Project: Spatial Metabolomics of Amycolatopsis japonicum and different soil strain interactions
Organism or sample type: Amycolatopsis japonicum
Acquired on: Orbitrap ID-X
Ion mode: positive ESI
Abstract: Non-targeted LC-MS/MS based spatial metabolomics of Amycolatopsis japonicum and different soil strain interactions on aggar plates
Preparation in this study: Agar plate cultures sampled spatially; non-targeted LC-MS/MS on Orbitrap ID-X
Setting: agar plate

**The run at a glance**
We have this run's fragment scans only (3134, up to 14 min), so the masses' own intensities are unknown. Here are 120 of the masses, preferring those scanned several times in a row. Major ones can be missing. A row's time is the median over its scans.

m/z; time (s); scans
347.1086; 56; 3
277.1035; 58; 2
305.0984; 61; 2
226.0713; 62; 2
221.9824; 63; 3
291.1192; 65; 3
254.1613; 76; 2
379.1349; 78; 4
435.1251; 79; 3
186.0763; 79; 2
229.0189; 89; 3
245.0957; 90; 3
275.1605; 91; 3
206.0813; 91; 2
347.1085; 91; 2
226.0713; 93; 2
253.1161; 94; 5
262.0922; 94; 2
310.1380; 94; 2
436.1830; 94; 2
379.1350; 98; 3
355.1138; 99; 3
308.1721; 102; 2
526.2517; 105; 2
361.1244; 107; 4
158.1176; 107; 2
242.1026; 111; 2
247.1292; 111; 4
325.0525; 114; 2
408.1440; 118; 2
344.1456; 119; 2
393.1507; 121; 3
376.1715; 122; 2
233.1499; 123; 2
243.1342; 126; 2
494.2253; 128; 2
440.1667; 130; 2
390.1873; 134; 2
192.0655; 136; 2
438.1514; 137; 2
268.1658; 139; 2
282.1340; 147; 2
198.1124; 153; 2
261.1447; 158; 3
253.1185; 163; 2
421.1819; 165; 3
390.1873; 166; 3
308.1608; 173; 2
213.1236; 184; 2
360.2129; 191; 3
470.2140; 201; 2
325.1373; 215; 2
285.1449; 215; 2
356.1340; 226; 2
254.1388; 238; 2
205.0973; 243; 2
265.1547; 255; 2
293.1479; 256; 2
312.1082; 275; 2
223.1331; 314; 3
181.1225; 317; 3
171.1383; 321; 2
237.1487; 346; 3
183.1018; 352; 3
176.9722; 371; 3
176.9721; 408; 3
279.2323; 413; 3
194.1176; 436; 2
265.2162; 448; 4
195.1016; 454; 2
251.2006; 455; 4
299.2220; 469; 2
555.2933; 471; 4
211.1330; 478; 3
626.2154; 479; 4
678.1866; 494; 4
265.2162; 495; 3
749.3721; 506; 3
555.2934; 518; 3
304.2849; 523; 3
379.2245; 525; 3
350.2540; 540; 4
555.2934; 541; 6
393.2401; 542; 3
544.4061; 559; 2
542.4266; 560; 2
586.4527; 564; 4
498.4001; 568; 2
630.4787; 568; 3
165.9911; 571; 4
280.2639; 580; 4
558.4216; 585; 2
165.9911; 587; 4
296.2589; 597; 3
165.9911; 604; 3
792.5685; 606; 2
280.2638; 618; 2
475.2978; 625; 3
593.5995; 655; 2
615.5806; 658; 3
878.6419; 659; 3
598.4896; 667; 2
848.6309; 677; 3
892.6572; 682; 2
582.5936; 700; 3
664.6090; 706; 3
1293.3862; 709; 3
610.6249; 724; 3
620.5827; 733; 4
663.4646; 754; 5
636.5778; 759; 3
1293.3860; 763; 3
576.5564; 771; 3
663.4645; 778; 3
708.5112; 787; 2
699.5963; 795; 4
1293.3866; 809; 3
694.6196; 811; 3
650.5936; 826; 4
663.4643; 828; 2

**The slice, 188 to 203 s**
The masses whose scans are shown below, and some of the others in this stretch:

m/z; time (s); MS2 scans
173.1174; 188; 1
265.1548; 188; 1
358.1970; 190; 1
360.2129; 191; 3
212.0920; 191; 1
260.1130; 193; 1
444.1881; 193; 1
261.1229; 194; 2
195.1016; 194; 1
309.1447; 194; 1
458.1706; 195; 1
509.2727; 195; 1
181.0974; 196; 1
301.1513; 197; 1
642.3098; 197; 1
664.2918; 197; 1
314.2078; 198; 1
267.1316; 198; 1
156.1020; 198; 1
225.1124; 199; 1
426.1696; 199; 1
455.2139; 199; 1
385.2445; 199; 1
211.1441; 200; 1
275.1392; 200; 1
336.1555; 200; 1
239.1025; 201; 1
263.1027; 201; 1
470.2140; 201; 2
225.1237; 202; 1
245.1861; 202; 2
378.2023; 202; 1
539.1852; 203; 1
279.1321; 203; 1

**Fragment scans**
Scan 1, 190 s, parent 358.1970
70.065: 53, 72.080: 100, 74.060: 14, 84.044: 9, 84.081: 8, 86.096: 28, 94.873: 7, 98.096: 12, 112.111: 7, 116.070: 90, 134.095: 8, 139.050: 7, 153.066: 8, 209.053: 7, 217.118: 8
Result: Ion C16H28N3O6+, likely [M+H]+ of C16H27N3O6; structure open. Confidence 0.94.
Annotated peaks: 70.065 = C4H8N+; 72.080 = C4H10N+; 74.060 = C3H8NO+; 84.044 = C4H6NO+; 84.081 = C5H10N+; 86.096 = C5H12N+; 98.096 = C6H12N+; 116.070 = C5H10NO2+; 139.050 = C6H7N2O2+; 153.066 = C7H9N2O2+; 217.118 = C9H17N2O4+

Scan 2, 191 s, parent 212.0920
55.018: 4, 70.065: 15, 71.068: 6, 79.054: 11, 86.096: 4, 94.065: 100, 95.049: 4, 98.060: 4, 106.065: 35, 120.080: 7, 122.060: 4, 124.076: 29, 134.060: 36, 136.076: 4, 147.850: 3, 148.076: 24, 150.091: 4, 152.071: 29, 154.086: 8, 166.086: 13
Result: Ion C10H14NO4+, likely [M+H]+ of C10H13NO4; structure open. Confidence 0.99.
Annotated peaks: 70.065 = C4H8N+; 79.054 = C6H7+; 94.065 = C6H8N+; 98.060 = C5H8NO+; 106.065 = C7H8N+; 120.080 = C8H10N+ (C2H4O4 lost); 124.076 = C7H10NO+ (C3H4O3 lost); 134.060 = C8H8NO+ (C2H6O3 lost); 148.076 = C9H10NO+ (CH2O2 + H2O lost); 150.091 = C9H12NO+ (CH2O3 lost); 152.071 = C8H10NO2+ (C2H4O2 lost); 154.086 = C8H12NO2+ (C2H2O2 lost); 166.086 = C9H12NO2+ (CH2O2 lost)
Possible structures for C10H13NO4 [M+H]+ (probability): Cc1c(CCC(=O)O)c[nH]c1C(=O)CO (in silico): 8%; 3-[4-(carboxymethyl)-5-methyl-1H-pyrrol-3-yl]propanoic acid, Cc1[nH]cc(CCC(=O)O)c1CC(=O)O: 8%; 3-[4-(2-carboxyethyl)-1H-pyrrol-3-yl]propanoic acid, O=C(O)CCc1c[nH]cc1CCC(=O)O: 7%; 3-[5-(2-carboxyethyl)-1H-pyrrol-2-yl]propanoic acid, O=C(O)CCc1ccc(CCC(=O)O)[nH]1: 5%; not listed: 72%

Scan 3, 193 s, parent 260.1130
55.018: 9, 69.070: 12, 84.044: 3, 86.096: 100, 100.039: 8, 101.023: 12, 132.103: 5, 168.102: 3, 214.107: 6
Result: Ion C11H18NO6+, likely [M+H]+ of C11H17NO6; structure open. Confidence 0.99.
Annotated peaks: 55.018 = C3H3O+; 69.070 = C5H9+; 86.096 = C5H12N+; 100.039 = C4H6NO2+; 101.023 = C4H5O3+; 132.103 = C6H14NO2+; 214.107 = C10H16NO4+ (CH2O2 lost)

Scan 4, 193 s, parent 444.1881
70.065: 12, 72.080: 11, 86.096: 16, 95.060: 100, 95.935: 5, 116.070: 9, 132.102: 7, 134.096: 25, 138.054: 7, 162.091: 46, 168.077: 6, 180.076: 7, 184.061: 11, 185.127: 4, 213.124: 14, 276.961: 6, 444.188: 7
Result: Formula candidates: C21H26N5O6+ 0.60. If right, neutral C21H25N5O6, [M+H]+. Assuming C21H26N5O6+: fragment formulas: 213.124 C10H17N2O3+, 180.076 C8H10N3O2+, 168.077 C7H10N3O2+, 162.091 C10H12NO+, 138.054 C7H8NO2+, 134.096 C9H12N+, 132.102 C6H14NO2+, 116.070 C5H10NO2+, 95.060 C5H7N2+, 86.096 C5H12N+, 72.080 C4H10N+, 70.065 C4H8N+. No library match.

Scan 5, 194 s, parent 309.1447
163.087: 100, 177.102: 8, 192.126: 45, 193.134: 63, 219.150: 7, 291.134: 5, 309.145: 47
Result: Tentative composition C15H21N2O5+. Confidence 0.51.
Annotated peaks: 163.087 = C9H11N2O+; 177.102 = C10H13N2O+; 192.126 = C11H16N2O+•; 193.134 = C11H17N2O+; 291.134 = C15H19N2O4+ (H2O lost); 309.145 = C15H21N2O5+ precursor

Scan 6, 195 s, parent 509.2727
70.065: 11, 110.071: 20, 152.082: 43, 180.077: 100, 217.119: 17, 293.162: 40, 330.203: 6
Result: Ion C23H37N6O7+, likely [M+H]+ of C23H36N6O7; structure open. Confidence 0.99.
Annotated peaks: 70.065 = C4H8N+; 110.071 = C5H8N3+; 152.082 = C7H10N3O+; 180.077 = C8H10N3O2+; 293.162 = C16H23NO4+•; 330.203 = C15H28N3O5+

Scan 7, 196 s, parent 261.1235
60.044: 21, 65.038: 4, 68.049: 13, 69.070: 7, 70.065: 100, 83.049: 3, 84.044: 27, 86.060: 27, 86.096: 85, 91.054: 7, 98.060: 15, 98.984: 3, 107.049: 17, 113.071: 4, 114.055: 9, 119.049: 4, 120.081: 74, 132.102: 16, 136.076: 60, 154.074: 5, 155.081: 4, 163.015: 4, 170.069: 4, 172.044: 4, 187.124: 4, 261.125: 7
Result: Ion C14H17N2O3+, likely [M+H]+ of C14H16N2O3; structure open. Confidence 0.85. Class: Carboxylic acids and derivatives.
Annotated peaks: 60.044 = C2H6NO+; 65.038 = C5H5+; 68.049 = C4H6N+; 69.070 = C5H9+; 70.065 = C4H8N+; 84.044 = C4H6NO+; 86.060 = C4H8NO+; 86.096 = C5H12N+; 91.054 = C7H7+; 98.060 = C5H8NO+; 107.049 = C7H7O+; 114.055 = C5H8NO2+; 119.049 = C8H7O+; 120.081 = C8H10N+; 136.076 = C8H10NO+; 155.081 = C7H11N2O2+; 187.124 = C12H15N2+ (C2H2O3 lost); 261.125 = C14H17N2O3+ precursor
Possible structures for C14H16N2O3 [M+H]+ (probability): cyclo(Phe-4-Hyp), O=C1C(Cc2ccccc2)N=C(O)C2CC(O)CN12: 28%; cyclo(tyrosyl-prolyl), O=C1NC(Cc2ccc(O)cc2)C(=O)N2CCCC12: 25%; cyclo(-L-Phe-D-6-Hyp), O=C1C(Cc2ccccc2)N=C(O)C2(O)CCCN12: 12%; not listed: 35%

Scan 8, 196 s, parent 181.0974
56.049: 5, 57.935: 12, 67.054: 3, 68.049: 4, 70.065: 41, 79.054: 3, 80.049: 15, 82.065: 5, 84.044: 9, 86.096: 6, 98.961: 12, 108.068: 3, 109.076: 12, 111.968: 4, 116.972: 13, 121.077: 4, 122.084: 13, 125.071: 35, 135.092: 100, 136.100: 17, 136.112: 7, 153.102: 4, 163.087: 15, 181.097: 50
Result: The ion is C9H13N2O2+. Confidence 0.98.
Annotated peaks: 56.049 = C3H6N+; 68.049 = C4H6N+; 70.065 = C4H8N+; 80.049 = C5H6N+; 82.065 = C5H8N+ (C4H5NO2 lost); 84.044 = C4H6NO+ (C5H7NO lost); 109.076 = C6H9N2+ (C3H4O2 lost); 121.077 = C7H9N2+ (C2H4O2 lost); 122.084 = C7H10N2+•; 125.071 = C6H9N2O+ (C3H4O lost); 135.092 = C8H11N2+ (CH2O2 lost); 136.100 = C8H12N2+•; 163.087 = C9H11N2O+ (H2O lost); 181.097 = C9H13N2O2+ precursor

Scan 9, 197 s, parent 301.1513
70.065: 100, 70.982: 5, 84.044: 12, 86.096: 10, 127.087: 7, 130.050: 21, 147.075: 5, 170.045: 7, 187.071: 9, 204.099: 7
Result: [M+H]+ of C12H20N4O5; a weak lead is Pro-Gly-Gln, NC(=O)CCC(NC(=O)CNC(=O)C1CCCN1)C(=O)O or something close to it. Confidence 0.52. Class: Polypeptides.
Annotated peaks: 70.065 = C4H8N+; 84.044 = C4H6NO+; 86.096 = C5H12N+; 127.087 = C6H11N2O+; 130.050 = C5H8NO3+; 170.045 = C7H8NO4+; 187.071 = C7H11N2O4+; 204.099 = C7H14N3O4+ (C5H7NO lost)
Possible structures for C12H20N4O5 [M+H]+ (probability): Pro-Gly-Gln, NC(=O)CCC(NC(=O)CNC(=O)C1CCCN1)C(=O)O: 31%; not listed: 69%

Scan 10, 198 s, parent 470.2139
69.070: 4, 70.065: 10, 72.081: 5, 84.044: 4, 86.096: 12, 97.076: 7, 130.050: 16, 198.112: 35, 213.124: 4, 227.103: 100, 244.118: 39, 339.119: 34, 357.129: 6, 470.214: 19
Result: Tentative composition C21H32N3O9+. This ion alone may not settle the call. Confidence 0.63.
Annotated peaks: 69.070 = C5H9+; 70.065 = C4H8N+; 72.081 = C4H10N+; 84.044 = C4H6NO+; 86.096 = C5H12N+; 97.076 = C5H9N2+; 130.050 = C5H8NO3+; 198.112 = C10H16NO3+; 227.103 = C10H15N2O4+; 244.118 = C11H18NO5+; 339.119 = C15H19N2O7+; 357.129 = C15H21N2O8+; 470.214 = C21H32N3O9+ precursor

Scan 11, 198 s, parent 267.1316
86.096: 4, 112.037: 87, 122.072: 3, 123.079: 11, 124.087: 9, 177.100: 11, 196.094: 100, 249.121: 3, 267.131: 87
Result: Low-mass fragments fit 124.087 C6H10N3+. Formula candidates: C11H20N2NaO4+ 0.23. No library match.

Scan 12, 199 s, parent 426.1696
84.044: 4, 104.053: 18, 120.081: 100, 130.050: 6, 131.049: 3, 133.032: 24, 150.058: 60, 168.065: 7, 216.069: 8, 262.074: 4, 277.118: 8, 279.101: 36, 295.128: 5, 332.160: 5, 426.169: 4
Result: Ion C19H28N3O6S+, likely [M+H]+ of C19H27N3O6S; structure open. Confidence 1.00. Class: Carboxylic acids and derivatives.
Annotated peaks: 104.053 = C4H10NS+; 120.081 = C8H10N+; 130.050 = C5H8NO3+; 133.032 = C5H9O2S+; 150.058 = C5H12NO2S+; 168.065 = C8H10NO3+; 216.069 = C9H14NO3S+; 277.118 = C14H17N2O4+; 295.128 = C14H19N2O5+; 332.160 = C17H22N3O4+ (C2H6O2S lost); 426.169 = C19H28N3O6S+ precursor
Possible structures for C19H27N3O6S [M+H]+ (probability): CSCCC(NC(=O)CCC(NC(=O)C(N)Cc1ccccc1)C(=O)O)C(=O)O (in silico): 22%; Phe-Glu-Met, CSCCC(NC(=O)C(CCC(=O)O)NC(=O)C(N)Cc1ccccc1)C(=O)O: 4%; not listed: 74%

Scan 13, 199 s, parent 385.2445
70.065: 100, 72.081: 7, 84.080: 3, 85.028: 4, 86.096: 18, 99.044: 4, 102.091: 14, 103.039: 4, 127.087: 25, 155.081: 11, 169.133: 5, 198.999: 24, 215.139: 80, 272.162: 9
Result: Ion C18H33N4O5+, likely [M+H]+ of C18H32N4O5; structure open. Confidence 0.96.
Annotated peaks: 70.065 = C4H8N+; 72.081 = C4H10N+; 86.096 = C5H12N+; 102.091 = C5H12NO+; 103.039 = C4H7O3+; 127.087 = C6H11N2O+; 155.081 = C7H11N2O2+; 169.133 = C9H17N2O+; 215.139 = C10H19N2O3+
Possible structures for C18H32N4O5 [M+H]+ (probability): CC(C)CC(N)C(=O)NCC(=O)N1CCCC1C(=O)NC(C(=O)O)C(C)C (in silico): 11%; CCC(C)C(N)C(=O)NCC(=O)N1CCCC1C(=O)NC(C(=O)O)C(C)C (in silico): 9%; not listed: 80%

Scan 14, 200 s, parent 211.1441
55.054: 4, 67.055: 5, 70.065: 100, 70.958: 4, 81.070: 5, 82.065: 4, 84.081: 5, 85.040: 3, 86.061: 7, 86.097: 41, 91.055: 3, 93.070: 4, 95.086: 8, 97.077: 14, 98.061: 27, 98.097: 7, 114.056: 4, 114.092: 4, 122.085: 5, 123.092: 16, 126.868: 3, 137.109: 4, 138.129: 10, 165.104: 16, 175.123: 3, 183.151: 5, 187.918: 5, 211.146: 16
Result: Formula C11H18N2O2, ion [M+H]+. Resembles Cyclo(proline-leucine) (CC(C)CC1NC(=O)C2CCCN2C1=O) but not peak for peak; possibly an isomer.
Annotated peaks: 70.065 = C4H8N+; 86.097 = C5H12N+; 98.061 = C5H8NO+; 114.092 = C6H12NO+ (C5H7NO lost); 211.146 = C11H19N2O2+ precursor

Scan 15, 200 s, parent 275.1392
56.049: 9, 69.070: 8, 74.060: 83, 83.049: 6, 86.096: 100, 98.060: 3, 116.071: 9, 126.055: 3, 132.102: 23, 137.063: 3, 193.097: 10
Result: The ion is C15H19N2O3+. Confidence 0.97.
Annotated peaks: 56.049 = C3H6N+; 69.070 = C5H9+; 74.060 = C3H8NO+; 83.049 = C5H7O+; 86.096 = C5H12N+; 116.071 = C5H10NO2+; 132.102 = C6H14NO2+; 193.097 = C10H13N2O2+ (C5H6O lost)

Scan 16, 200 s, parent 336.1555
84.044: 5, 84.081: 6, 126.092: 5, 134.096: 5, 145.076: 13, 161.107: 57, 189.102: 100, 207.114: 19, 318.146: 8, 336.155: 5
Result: Ion C16H22N3O5+, likely [M+H]+ of C16H21N3O5; structure open. Confidence 0.73. Class: Carboxylic acids and derivatives.
Annotated peaks: 84.044 = C4H6NO+; 84.081 = C5H10N+; 126.092 = C7H12NO+; 134.096 = C9H12N+; 145.076 = C9H9N2+; 161.107 = C10H13N2+; 189.102 = C11H13N2O+; 207.114 = C11H15N2O2+; 336.155 = C16H22N3O5+ precursor

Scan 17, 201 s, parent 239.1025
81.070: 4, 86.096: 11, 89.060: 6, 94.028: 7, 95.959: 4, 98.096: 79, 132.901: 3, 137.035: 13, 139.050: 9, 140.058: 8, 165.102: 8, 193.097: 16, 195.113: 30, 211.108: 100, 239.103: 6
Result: Ion C11H15N2O4+, likely [M+H]+ of C11H14N2O4; structure open. Confidence 0.75.
Annotated peaks: 86.096 = C5H12N+; 89.060 = C4H9O2+; 94.028 = C5H4NO+; 98.096 = C6H12N+; 137.035 = C6H5N2O2+; 139.050 = C6H7N2O2+; 165.102 = C9H13N2O+ (C2H2O3 lost); 193.097 = C10H13N2O2+ (CH2O2 lost); 195.113 = C10H15N2O2+ (CO2 lost); 211.108 = C10H15N2O3+ (CO lost); 239.103 = C11H15N2O4+ precursor

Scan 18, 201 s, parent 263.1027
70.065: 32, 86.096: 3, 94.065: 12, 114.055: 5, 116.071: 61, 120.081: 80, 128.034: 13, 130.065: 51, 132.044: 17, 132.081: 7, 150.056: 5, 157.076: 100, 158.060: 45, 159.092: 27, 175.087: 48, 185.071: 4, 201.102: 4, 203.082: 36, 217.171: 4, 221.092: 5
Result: The ion is C13H15N2O4+. Confidence 0.92.
Annotated peaks: 70.065 = C4H8N+; 94.065 = C6H8N+; 114.055 = C5H8NO2+; 116.071 = C5H10NO2+; 120.081 = C8H10N+; 128.034 = C5H6NO3+; 130.065 = C9H8N+; 132.044 = C8H6NO+; 132.081 = C9H10N+; 150.056 = C8H8NO2+; 157.076 = C10H9N2+; 158.060 = C10H8NO+; 159.092 = C10H11N2+; 175.087 = C10H11N2O+ (C3H4O3 lost); 203.082 = C11H11N2O2+ (C2H4O2 lost); 221.092 = C11H13N2O3+ (C2H2O lost)
Possible structures for C13H14N2O4 [M+H]+ (probability): CC(=O)N1C(C(=O)O)CC2(O)c3ccccc3NC12: 16%; not listed: 84%

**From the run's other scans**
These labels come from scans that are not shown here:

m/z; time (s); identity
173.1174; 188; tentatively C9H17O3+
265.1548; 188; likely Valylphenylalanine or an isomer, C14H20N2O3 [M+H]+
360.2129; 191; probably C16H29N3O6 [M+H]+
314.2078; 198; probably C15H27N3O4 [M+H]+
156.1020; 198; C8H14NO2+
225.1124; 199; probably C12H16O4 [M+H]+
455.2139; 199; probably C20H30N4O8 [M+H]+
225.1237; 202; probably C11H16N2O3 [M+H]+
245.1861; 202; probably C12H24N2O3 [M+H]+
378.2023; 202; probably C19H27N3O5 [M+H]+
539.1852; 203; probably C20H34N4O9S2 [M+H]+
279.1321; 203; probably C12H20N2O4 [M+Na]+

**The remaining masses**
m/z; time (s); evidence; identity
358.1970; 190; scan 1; probably C16H27N3O6 [M+H]+
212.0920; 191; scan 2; probably C10H13NO4 [M+H]+
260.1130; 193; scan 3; probably C11H17NO6 [M+H]+
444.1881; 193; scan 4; unlabelled
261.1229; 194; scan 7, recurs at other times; probably C14H16N2O3 [M+H]+ (perhaps background, or a peak's tail)
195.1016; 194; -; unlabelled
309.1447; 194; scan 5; tentatively C15H21N2O5+
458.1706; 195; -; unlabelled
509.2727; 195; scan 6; probably C23H36N6O7 [M+H]+
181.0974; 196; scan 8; C9H13N2O2+
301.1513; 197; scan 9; tentatively Pro-Gly-Gln or an isomer, C12H20N4O5 [M+H]+
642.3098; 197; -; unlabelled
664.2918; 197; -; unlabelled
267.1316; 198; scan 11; unlabelled
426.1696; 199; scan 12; probably C19H27N3O6S [M+H]+
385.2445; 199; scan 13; probably C18H32N4O5 [M+H]+
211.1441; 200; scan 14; tentatively Cyclo(proline-leucine) or an isomer, C11H18N2O2 [M+H]+
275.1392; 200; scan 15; C15H19N2O3+
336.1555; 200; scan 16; probably C16H21N3O5 [M+H]+
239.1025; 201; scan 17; probably C11H14N2O4 [M+H]+
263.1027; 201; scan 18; C13H15N2O4+
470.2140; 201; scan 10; tentatively C21H32N3O9+